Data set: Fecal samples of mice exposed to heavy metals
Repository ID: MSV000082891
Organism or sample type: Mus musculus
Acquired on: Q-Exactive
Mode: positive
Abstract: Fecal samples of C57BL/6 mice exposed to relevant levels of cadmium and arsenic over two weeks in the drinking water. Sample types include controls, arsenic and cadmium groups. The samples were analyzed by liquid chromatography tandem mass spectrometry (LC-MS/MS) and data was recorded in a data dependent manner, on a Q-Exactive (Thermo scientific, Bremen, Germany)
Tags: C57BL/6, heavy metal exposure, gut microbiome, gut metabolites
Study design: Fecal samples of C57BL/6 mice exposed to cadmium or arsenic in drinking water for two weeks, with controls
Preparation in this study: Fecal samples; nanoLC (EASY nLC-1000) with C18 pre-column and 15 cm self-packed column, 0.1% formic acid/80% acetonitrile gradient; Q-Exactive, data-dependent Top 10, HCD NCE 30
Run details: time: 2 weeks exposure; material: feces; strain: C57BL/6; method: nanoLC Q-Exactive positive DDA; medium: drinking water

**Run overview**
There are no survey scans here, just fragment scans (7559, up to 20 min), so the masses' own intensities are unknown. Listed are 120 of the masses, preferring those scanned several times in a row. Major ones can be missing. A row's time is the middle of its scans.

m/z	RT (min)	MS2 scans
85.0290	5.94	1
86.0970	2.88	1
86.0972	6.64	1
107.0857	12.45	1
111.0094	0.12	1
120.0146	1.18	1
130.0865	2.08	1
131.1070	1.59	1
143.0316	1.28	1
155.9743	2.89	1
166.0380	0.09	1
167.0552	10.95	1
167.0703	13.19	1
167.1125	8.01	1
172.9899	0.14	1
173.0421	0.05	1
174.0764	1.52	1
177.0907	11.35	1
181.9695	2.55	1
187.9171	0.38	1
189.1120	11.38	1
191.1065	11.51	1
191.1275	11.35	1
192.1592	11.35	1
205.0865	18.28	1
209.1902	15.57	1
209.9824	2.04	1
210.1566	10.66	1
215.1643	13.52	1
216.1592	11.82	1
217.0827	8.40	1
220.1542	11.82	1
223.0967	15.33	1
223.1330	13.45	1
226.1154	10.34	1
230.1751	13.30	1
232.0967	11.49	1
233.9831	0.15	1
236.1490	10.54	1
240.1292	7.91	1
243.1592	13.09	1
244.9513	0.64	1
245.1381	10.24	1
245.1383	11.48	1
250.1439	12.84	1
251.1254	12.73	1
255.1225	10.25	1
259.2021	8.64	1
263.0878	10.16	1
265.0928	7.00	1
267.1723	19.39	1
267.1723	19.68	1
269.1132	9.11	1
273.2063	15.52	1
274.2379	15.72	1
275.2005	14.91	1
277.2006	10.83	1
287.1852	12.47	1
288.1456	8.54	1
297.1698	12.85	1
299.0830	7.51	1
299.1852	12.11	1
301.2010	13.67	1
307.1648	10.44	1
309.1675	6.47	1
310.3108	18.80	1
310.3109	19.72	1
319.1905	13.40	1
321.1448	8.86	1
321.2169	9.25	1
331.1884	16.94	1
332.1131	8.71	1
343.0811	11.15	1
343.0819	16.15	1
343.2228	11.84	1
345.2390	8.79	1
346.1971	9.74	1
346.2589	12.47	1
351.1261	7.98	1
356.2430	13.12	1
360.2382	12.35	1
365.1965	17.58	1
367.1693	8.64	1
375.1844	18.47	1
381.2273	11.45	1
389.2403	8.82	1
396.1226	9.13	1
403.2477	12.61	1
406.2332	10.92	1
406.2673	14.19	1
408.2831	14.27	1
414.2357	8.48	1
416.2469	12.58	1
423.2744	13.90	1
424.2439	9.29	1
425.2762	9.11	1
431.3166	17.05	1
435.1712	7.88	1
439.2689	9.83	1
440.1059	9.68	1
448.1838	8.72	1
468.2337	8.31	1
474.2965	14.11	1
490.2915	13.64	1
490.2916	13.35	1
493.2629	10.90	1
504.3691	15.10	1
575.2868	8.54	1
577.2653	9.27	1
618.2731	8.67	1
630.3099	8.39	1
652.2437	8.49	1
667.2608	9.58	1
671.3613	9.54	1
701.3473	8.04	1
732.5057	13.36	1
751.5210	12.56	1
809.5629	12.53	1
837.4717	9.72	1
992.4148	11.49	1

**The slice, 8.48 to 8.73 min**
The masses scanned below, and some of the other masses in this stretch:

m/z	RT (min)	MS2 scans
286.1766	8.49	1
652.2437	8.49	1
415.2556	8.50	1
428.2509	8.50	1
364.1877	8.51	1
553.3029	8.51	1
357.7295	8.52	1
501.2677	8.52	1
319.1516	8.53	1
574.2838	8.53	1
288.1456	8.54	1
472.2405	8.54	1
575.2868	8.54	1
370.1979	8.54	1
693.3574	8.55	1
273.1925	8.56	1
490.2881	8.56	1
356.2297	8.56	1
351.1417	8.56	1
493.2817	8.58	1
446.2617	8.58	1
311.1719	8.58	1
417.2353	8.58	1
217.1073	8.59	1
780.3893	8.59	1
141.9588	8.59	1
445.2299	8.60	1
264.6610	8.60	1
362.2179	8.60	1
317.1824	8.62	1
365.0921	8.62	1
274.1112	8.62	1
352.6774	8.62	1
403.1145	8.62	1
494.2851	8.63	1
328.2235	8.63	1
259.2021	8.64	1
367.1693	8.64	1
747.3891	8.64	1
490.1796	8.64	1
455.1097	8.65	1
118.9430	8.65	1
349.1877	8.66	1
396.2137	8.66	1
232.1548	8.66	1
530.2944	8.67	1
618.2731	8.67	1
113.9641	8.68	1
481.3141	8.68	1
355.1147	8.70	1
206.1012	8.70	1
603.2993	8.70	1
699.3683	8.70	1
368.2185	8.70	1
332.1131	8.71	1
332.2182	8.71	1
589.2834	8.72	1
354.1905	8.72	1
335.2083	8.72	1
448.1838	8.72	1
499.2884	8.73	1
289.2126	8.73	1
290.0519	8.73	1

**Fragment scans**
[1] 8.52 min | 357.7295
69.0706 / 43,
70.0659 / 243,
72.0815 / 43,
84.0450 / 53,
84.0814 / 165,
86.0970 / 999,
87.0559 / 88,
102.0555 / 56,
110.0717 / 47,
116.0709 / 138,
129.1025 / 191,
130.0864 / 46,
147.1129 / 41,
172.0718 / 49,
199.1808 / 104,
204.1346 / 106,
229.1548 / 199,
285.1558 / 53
Low-mass fragments fit 116.0709 C5H10NO2+, 102.0555 C4H8NO2+, 87.0559 C3H7N2O+, 86.0970 C5H12N+, 84.0814 C5H10N+, 84.0450 C4H6NO+, 70.0659 C4H8N+. No confident formula. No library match.

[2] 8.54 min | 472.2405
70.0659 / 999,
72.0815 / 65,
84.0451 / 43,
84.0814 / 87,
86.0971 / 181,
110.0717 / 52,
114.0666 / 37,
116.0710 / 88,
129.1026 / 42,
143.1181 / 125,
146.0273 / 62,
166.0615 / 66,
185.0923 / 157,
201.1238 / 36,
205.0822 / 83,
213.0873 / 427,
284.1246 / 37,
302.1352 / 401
Ion C20H34N5O8+, likely [M+H]+ of C20H33N5O8; structure open.
Peak formulas, by exact mass: 70.0659: C4H8N+ | 72.0815: C4H10N+ | 84.0451: C4H6NO+ | 84.0814: C5H10N+ | 86.0971: C5H12N+ | 110.0717: C5H8N3+ | 116.0710: C5H10NO2+ | 129.1026: C6H13N2O+ | 143.1181: C7H15N2O+ | 166.0615: C7H8N3O2+ | 185.0923: C8H13N2O3+ | 205.0822: C7H13N2O5+ | 213.0873: C9H13N2O4+ | 302.1352: C12H20N3O6+ (loss of C8H14N2O2)

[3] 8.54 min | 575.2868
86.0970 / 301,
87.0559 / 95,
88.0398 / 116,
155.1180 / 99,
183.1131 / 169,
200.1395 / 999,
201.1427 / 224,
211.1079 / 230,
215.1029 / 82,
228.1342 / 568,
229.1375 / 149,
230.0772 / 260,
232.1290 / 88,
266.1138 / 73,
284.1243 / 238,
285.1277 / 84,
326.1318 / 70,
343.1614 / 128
Ion C23H40N7O10+, likely [M+H]+ of C23H39N7O10; structure open. What was isolated is the M+1 isotope of that ion.

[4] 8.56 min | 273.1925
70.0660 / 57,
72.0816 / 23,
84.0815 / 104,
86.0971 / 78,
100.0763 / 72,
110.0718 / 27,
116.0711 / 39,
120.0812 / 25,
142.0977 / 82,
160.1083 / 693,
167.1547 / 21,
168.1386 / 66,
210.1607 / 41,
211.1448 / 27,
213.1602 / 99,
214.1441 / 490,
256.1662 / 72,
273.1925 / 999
Ion C12H25N4O3+, likely [M+H]+ of C12H24N4O3; structure open. Likely class: Carboxylic acids and derivatives.
Peak formulas, by exact mass: 70.0660: C4H8N+ | 84.0815: C5H10N+ (loss of C7H15N3O3) | 86.0971: C5H12N+ (loss of C7H13N3O3) | 100.0763: C5H10NO+ (loss of C7H15N3O2) | 116.0711: C5H10NO2+ (loss of C7H15N3O) | 142.0977: C6H12N3O+ (loss of C6H13NO2) | 160.1083: C6H14N3O2+ (loss of C6H11NO) | 168.1386: C10H18NO+ (loss of C2H7N3O2) | 210.1607: C11H20N3O+ (loss of CH5NO2) | 213.1602: C11H21N2O2+ (loss of CH4N2O) | 214.1441: C11H20NO3+ (loss of CH5N3) | 256.1662: C12H22N3O3+ (loss of NH3) | 273.1925: C12H25N4O3+ (precursor)

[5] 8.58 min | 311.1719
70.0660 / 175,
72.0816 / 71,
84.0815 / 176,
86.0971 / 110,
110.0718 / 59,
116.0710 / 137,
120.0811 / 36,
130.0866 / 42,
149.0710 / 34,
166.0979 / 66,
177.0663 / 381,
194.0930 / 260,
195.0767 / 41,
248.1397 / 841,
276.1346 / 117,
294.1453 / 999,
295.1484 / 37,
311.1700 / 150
The ion is C14H23N4O4+.
Peak formulas, by exact mass: 70.0660: C4H8N+ | 72.0816: C4H10N+ | 84.0815: C5H10N+ | 86.0971: C5H12N+ | 110.0718: C5H8N3+ | 116.0710: C5H10NO2+ (loss of C9H13N3O2) | 130.0866: C6H12NO2+ (loss of C8H11N3O2) | 166.0979: C8H12N3O+ (loss of C6H11NO3) | 177.0663: C9H9N2O2+ (loss of C5H14N2O2) | 194.0930: C9H12N3O2+ (loss of C5H11NO2) | 195.0767: C9H11N2O3+ (loss of C5H12N2O) | 248.1397: C13H18N3O2+ (loss of CH5NO2) | 276.1346: C14H18N3O3+ (loss of H2O + NH3) | 294.1453: C14H20N3O4+ (loss of NH3) | 311.1700: C14H23N4O4+ (precursor)

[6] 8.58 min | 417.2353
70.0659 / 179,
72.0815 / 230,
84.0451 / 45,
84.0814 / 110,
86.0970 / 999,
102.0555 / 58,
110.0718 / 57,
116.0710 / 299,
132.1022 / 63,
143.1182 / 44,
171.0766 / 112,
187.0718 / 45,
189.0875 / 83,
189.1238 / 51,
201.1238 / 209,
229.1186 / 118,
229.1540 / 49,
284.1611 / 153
Ion C18H33N4O7+, likely [M+H]+ of C18H32N4O7; structure open. Likely class: Polypeptides.
Peak formulas, by exact mass: 70.0659: C4H8N+ | 72.0815: C4H10N+ | 84.0451: C4H6NO+ | 84.0814: C5H10N+ | 86.0970: C5H12N+ | 102.0555: C4H8NO2+ | 110.0718: C5H8N3+ | 116.0710: C5H10NO2+ | 132.1022: C6H14NO2+ | 143.1182: C7H15N2O+ | 171.0766: C7H11N2O3+ | 187.0718: C7H11N2O4+ | 189.0875: C7H13N2O4+ | 189.1238: C8H17N2O3+ | 201.1238: C9H17N2O3+ | 229.1186: C10H17N2O4+ (loss of C8H16N2O3) | 284.1611: C13H22N3O4+ (loss of C5H11NO3)

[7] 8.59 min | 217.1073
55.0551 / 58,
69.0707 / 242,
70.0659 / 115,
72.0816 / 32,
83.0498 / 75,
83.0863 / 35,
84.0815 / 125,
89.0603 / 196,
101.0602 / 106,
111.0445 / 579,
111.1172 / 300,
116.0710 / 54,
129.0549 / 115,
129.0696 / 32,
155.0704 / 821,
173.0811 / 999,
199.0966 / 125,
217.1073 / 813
Mass differences fit H2O to 199.0966. Low-mass fragments fit 111.1172 C8H15+, 101.0602 C5H9O2+, 89.0603 C4H9O2+, 84.0815 C5H10N+, 83.0498 C5H7O+, 70.0659 C4H8N+, 69.0707 C5H9+, 55.0551 C4H7+. No confident formula. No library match.

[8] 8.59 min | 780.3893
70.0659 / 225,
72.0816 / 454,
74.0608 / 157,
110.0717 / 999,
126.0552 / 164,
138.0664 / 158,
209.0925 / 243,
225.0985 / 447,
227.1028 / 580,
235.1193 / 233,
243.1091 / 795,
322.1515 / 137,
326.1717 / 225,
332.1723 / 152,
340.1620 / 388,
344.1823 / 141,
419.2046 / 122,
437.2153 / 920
Ion formula probably C34H54N9O12+.
Structure candidates for C34H53N9O12 [M+H]+, most likely first: 0.16 CC(=O)NC(C(=O)NC(C(=O)NC(C(=O)N1CCCC1C(=O)N1CCCC1C(=O)NC(Cc1cnc[nH]1)C(=O)NC(CO)C(=O)O)C(C)C)C(C)O)C(C)O (in silico) | 0.84 something else
Peak formulas, by exact mass: 70.0659: C4H8N+ | 72.0816: C4H10N+ | 74.0608: C3H8NO+ | 110.0717: C5H8N3+ | 126.0552: C6H8NO2+ | 138.0664: C6H8N3O+ | 209.0925: C10H13N2O3+ | 227.1028: C10H15N2O4+ | 326.1717: C15H24N3O5+

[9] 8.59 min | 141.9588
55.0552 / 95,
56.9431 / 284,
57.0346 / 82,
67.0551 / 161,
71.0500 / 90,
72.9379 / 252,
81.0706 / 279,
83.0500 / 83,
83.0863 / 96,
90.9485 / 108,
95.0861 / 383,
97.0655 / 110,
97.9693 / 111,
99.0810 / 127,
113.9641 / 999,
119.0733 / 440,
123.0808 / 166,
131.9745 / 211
Reads as iron adduct ion (FeC3H4NO2+).

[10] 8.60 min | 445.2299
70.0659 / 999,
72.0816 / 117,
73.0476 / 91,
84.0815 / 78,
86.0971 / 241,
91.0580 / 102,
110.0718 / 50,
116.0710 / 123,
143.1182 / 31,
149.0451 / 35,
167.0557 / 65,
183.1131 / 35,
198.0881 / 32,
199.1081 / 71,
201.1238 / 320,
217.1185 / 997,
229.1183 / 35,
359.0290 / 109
Ion C19H33N4O8+, likely [M+H]+ of C19H32N4O8; structure open.
Peak formulas, by exact mass: 70.0659: C4H8N+ | 72.0816: C4H10N+ | 84.0815: C5H10N+ | 86.0971: C5H12N+ | 110.0718: C5H8N3+ | 116.0710: C5H10NO2+ | 167.0557: C5H11O6+ | 199.1081: C9H15N2O3+ | 201.1238: C9H17N2O3+ | 217.1185: C9H17N2O4+

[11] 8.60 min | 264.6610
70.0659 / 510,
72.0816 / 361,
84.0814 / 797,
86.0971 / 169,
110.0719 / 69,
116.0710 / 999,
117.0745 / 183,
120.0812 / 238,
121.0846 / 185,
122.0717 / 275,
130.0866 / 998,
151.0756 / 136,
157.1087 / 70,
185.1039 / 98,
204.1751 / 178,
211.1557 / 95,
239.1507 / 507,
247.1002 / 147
No confident formula. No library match.

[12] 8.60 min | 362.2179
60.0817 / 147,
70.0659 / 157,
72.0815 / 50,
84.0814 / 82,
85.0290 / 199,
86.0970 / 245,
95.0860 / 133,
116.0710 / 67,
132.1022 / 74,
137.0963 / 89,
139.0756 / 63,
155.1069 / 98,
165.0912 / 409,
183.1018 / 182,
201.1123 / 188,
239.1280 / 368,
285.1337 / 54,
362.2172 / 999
Probably CAR 10:1;O3, C17H31NO7, as [M+H]+.
Peak formulas, by exact mass: 60.0817: C3H10N+ | 70.0659: C4H8N+ | 72.0815: C4H10N+ | 84.0814: C5H10N+ | 85.0290: C4H5O2+ | 86.0970: C5H12N+ | 95.0860: C7H11+ | 116.0710: C5H10NO2+ | 132.1022: C6H14NO2+ | 137.0963: C9H13O+ | 139.0756: C8H11O2+ | 155.1069: C9H15O2+ | 165.0912: C10H13O2+ | 183.1018: C10H15O3+ (loss of C7H17NO4) | 201.1123: C10H17O4+ (loss of C7H15NO3) | 285.1337: C14H21O6+ | 362.2172: C17H32NO7+ (precursor)

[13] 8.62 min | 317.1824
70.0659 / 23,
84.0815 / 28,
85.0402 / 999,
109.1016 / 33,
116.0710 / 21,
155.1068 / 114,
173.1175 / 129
Ion formula probably C13H25N4O5+. The call may need more than this one scan.
Structure candidates for C13H24N4O5 [M+H]+, most likely first: 0.11 CC(=O)NC(C)C(=O)NCC(=O)NC(CCCCN)C(=O)O (in silico) | 0.89 something else
Peak formulas, by exact mass: 85.0402: C3H5N2O+ | 155.1068: C9H15O2+ (loss of C4H10N4O3) | 173.1175: C9H17O3+ (loss of C4H8N4O2)

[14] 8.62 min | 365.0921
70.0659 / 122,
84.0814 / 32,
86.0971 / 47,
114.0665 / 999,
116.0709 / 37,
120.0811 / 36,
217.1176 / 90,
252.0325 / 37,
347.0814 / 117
Mass differences fit H2O to 347.0814. Low-mass fragments fit 114.0665 C4H8N3O+, 70.0659 C4H8N+. No confident formula. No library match.

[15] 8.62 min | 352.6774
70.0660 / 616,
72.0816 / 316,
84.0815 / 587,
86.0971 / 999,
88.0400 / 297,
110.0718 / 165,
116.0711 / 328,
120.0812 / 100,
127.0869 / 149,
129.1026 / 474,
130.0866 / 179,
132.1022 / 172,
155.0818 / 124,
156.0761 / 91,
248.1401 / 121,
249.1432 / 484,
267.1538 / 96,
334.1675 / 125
Low-mass fragments fit 120.0812 C8H10N+, 116.0711 C5H10NO2+, 88.0400 C3H6NO2+, 86.0971 C5H12N+, 84.0815 C5H10N+, 72.0816 C4H10N+, 70.0660 C4H8N+. No confident formula. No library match.

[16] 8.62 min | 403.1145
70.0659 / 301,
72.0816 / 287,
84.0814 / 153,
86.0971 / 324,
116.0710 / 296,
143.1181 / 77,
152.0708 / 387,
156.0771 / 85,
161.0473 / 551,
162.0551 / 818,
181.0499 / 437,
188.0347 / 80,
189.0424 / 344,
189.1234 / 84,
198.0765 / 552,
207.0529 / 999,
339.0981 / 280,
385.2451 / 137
Mass differences fit CH2O2 + H2O to 339.0981. Low-mass fragments fit 156.0771 C6H10N3O2+, 116.0710 C5H10NO2+, 86.0971 C5H12N+, 84.0814 C5H10N+, 72.0816 C4H10N+, 70.0659 C4H8N+. Tentative formulas, best first: C19H19N2O8+, score 0.46. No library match.

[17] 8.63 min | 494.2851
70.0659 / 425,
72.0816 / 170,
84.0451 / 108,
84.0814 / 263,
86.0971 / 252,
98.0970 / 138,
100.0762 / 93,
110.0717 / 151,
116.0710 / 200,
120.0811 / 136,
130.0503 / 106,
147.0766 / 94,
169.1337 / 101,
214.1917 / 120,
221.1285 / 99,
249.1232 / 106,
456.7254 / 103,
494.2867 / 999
Ion C28H37N4O4+, likely [M+H]+ of C28H36N4O4; structure open. What was isolated is the M+1 isotope of that ion.

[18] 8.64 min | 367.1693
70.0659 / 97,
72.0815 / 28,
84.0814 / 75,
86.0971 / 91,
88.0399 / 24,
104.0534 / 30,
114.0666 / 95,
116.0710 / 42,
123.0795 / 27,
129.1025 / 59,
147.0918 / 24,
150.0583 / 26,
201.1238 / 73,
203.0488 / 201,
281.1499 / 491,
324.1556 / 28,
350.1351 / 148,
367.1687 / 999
Low-mass fragments fit 116.0710 C5H10NO2+, 86.0971 C5H12N+, 84.0814 C5H10N+, 72.0815 C4H10N+, 70.0659 C4H8N+. No confident formula. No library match.

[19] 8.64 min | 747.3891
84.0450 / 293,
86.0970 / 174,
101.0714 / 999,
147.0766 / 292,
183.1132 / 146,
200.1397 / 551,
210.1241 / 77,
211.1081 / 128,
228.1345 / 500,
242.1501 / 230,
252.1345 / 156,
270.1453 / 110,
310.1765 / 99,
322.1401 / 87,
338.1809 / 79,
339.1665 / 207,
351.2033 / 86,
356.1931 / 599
Low-mass fragments fit 147.0766 C5H11N2O3+, 101.0714 C4H9N2O+, 86.0970 C5H12N+, 84.0450 C4H6NO+. No confident formula. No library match.

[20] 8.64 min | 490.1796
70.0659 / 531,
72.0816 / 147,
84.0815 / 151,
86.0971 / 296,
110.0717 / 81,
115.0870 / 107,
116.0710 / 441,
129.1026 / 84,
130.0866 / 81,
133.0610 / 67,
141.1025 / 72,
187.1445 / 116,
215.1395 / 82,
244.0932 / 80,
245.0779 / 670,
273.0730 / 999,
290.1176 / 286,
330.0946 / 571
Low-mass fragments fit 116.0710 C5H10NO2+, 115.0870 C5H11N2O+, 86.0971 C5H12N+, 84.0815 C5H10N+, 72.0816 C4H10N+, 70.0659 C4H8N+. No confident formula. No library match.

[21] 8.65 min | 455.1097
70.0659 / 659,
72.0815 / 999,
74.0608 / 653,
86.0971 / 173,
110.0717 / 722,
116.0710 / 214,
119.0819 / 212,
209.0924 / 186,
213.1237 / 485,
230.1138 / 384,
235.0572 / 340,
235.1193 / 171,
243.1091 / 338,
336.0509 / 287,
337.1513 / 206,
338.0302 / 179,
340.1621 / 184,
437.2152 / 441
Low-mass fragments fit 119.0819 C4H11N2O2+, 116.0710 C5H10NO2+, 86.0971 C5H12N+, 74.0608 C3H8NO+, 72.0815 C4H10N+, 70.0659 C4H8N+. Tentative formulas, best first: C14H25N4O9P2+, score 0.13. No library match.

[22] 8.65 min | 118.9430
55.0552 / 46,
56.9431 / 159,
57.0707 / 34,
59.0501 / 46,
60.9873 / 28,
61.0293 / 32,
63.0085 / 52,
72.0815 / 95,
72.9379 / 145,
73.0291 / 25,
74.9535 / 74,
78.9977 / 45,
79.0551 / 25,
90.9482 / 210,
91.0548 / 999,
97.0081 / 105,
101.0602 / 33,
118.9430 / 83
Reads as iron adduct ion (FeCH3O3+).

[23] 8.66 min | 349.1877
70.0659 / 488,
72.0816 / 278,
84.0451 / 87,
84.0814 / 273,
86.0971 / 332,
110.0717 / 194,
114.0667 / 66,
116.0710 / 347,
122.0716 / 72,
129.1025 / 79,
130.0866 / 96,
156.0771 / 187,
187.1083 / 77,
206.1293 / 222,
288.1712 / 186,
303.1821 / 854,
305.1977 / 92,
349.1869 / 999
Mass differences fit CO2 to 305.1977, CH2O2 to 303.1821. Tentative formulas, best first: C17H25N4O4+, score 0.67. The first would be C17H24N4O4 as [M+H]+. Assuming C17H25N4O4+: assigned product ions: 305.1977 C16H25N4O2+, 303.1821 C16H23N4O2+, 288.1712 C16H22N3O2+, 206.1293 C11H16N3O+, 187.1083 C8H15N2O3+, 156.0771 C6H10N3O2+, 130.0866 C6H12NO2+, 129.1025 C6H13N2O+, 122.0716 C6H8N3+, 116.0710 C5H10NO2+, 114.0667 C4H8N3O+, 110.0717 C5H8N3+, 86.0971 C5H12N+, 84.0814 C5H10N+, 84.0451 C4H6NO+, 72.0816 C4H10N+, 70.0659 C4H8N+. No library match.

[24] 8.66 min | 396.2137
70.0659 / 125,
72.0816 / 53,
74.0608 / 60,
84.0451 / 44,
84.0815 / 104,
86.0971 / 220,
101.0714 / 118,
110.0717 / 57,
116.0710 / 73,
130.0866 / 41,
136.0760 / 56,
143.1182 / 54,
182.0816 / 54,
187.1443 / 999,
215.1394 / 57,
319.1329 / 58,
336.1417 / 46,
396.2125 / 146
Ion C19H30N3O6+, likely [M+H]+ of C19H29N3O6; structure open.
Structure candidates for C19H29N3O6 [M+H]+, most likely first: 0.27 Thr-Leu-Tyr, CC(C)CC(NC(=O)C(N)C(C)O)C(=O)NC(Cc1ccc(O)cc1)C(=O)O | 0.11 Thr-Ile-Tyr, CCC(C)C(NC(=O)C(N)C(C)O)C(=O)NC(Cc1ccc(O)cc1)C(=O)O | 0.62 something else
Peak formulas, by exact mass: 70.0659: C4H8N+ | 72.0816: C4H10N+ | 74.0608: C3H8NO+ | 84.0451: C4H6NO+ | 84.0815: C5H10N+ | 86.0971: C5H12N+ | 101.0714: C4H9N2O+ | 110.0717: C5H8N3+ | 116.0710: C5H10NO2+ | 130.0866: C6H12NO2+ | 136.0760: C8H10NO+ | 143.1182: C7H15N2O+ | 182.0816: C9H12NO3+ | 187.1443: C9H19N2O2+ | 215.1394: C10H19N2O3+ (loss of C9H11NO3) | 396.2125: C19H30N3O6+ (precursor)

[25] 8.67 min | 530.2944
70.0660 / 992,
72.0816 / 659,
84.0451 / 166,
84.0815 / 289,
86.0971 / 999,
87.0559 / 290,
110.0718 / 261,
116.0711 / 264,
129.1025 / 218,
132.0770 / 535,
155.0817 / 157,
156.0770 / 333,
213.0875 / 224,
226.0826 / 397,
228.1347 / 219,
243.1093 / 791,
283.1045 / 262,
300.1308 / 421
Low-mass fragments fit 156.0770 C6H10N3O2+, 116.0711 C5H10NO2+, 87.0559 C3H7N2O+, 86.0971 C5H12N+, 84.0815 C5H10N+, 84.0451 C4H6NO+, 72.0816 C4H10N+, 70.0660 C4H8N+. No confident formula. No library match.

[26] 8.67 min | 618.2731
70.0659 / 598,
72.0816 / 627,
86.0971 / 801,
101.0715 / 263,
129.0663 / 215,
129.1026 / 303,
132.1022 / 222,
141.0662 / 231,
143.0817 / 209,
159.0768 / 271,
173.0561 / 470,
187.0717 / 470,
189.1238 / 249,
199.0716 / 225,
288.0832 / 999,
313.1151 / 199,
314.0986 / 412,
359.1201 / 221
Low-mass fragments fit 173.0561 C6H9N2O4+, 159.0768 C6H11N2O3+, 143.0817 C6H11N2O2+, 141.0662 C6H9N2O2+, 129.0663 C5H9N2O2+, 101.0715 C4H9N2O+, 86.0971 C5H12N+, 72.0816 C4H10N+, 70.0659 C4H8N+. No confident formula. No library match.

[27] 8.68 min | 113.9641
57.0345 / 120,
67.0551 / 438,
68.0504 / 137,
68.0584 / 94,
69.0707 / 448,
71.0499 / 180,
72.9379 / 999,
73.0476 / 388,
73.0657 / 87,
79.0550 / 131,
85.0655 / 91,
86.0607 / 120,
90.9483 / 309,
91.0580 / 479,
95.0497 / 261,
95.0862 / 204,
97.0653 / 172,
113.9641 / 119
No confident formula. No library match.

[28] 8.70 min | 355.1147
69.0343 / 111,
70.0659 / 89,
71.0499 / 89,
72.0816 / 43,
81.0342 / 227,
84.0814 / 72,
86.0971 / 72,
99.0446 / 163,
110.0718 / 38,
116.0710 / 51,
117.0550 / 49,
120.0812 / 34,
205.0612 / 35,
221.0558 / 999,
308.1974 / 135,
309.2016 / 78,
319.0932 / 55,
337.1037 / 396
Ion C15H19N2O8+, likely [M+H]+ of C15H18N2O8; structure open. A better scan would help confirm this.
Peak formulas, by exact mass: 69.0343: C4H5O+ | 70.0659: C4H8N+ | 71.0499: C4H7O+ | 72.0816: C4H10N+ | 81.0342: C5H5O+ | 84.0814: C5H10N+ | 86.0971: C5H12N+ | 99.0446: C5H7O2+ | 116.0710: C5H10NO2+ | 117.0550: C5H9O3+ | 221.0558: C10H9N2O4+ (loss of C5H10O4) | 319.0932: C15H15N2O6+ (loss of 2 H2O) | 337.1037: C15H17N2O7+ (loss of H2O)

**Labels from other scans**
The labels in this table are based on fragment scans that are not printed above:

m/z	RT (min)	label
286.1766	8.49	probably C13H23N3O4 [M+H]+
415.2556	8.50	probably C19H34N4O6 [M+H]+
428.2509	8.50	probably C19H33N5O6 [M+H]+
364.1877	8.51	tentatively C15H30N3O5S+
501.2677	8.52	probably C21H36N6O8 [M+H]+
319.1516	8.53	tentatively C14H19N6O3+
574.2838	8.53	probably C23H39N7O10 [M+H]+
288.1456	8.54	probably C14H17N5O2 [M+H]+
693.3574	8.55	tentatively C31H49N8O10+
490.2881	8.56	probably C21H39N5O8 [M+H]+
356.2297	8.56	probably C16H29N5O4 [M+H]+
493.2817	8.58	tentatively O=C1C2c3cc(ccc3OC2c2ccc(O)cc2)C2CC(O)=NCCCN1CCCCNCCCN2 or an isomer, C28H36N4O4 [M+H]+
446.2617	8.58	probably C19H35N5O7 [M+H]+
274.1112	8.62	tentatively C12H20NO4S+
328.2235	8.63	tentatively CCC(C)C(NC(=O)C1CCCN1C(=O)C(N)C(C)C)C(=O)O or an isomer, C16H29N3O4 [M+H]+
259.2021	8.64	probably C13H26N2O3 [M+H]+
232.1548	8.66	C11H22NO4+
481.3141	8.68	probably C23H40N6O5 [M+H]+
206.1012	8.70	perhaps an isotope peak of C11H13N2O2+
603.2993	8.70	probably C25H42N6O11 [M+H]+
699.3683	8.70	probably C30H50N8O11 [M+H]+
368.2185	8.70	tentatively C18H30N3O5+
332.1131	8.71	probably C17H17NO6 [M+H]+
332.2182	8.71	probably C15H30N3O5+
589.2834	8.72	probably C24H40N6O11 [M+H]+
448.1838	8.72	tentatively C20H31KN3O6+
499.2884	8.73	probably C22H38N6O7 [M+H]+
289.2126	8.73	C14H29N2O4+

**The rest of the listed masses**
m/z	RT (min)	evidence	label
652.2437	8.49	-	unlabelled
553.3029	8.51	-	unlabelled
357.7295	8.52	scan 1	unlabelled
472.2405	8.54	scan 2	probably C20H33N5O8 [M+H]+
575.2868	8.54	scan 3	perhaps an isotope peak of C23H40N7O10+
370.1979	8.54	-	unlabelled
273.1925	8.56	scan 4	probably C12H24N4O3 [M+H]+
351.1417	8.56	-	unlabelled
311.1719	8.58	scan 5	C14H23N4O4+
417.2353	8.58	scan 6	probably C18H32N4O7 [M+H]+
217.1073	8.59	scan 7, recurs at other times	unlabelled (perhaps background, or a peak's tail)
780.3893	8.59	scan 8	tentatively C34H54N9O12+
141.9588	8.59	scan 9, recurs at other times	probably an iron adduct ion (perhaps background, or a peak's tail)
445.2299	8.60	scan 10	probably C19H32N4O8 [M+H]+
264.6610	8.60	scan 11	unlabelled
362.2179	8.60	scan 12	likely CAR 10:1;O3, C17H31NO7 [M+H]+
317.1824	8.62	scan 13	tentatively C13H25N4O5+
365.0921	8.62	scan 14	unlabelled
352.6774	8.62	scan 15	unlabelled
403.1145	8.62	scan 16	unlabelled
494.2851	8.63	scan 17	perhaps an isotope peak of C28H37N4O4+
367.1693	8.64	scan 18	unlabelled
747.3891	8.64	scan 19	unlabelled
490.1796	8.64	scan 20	unlabelled
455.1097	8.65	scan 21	unlabelled
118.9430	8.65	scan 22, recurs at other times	probably an iron adduct ion (perhaps background, or a peak's tail)
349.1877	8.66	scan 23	unlabelled
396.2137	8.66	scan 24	probably C19H29N3O6 [M+H]+
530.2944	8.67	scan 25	unlabelled
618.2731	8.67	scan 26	unlabelled
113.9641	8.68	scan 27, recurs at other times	unlabelled (perhaps background, or a peak's tail)
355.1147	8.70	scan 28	probably C15H18N2O8 [M+H]+
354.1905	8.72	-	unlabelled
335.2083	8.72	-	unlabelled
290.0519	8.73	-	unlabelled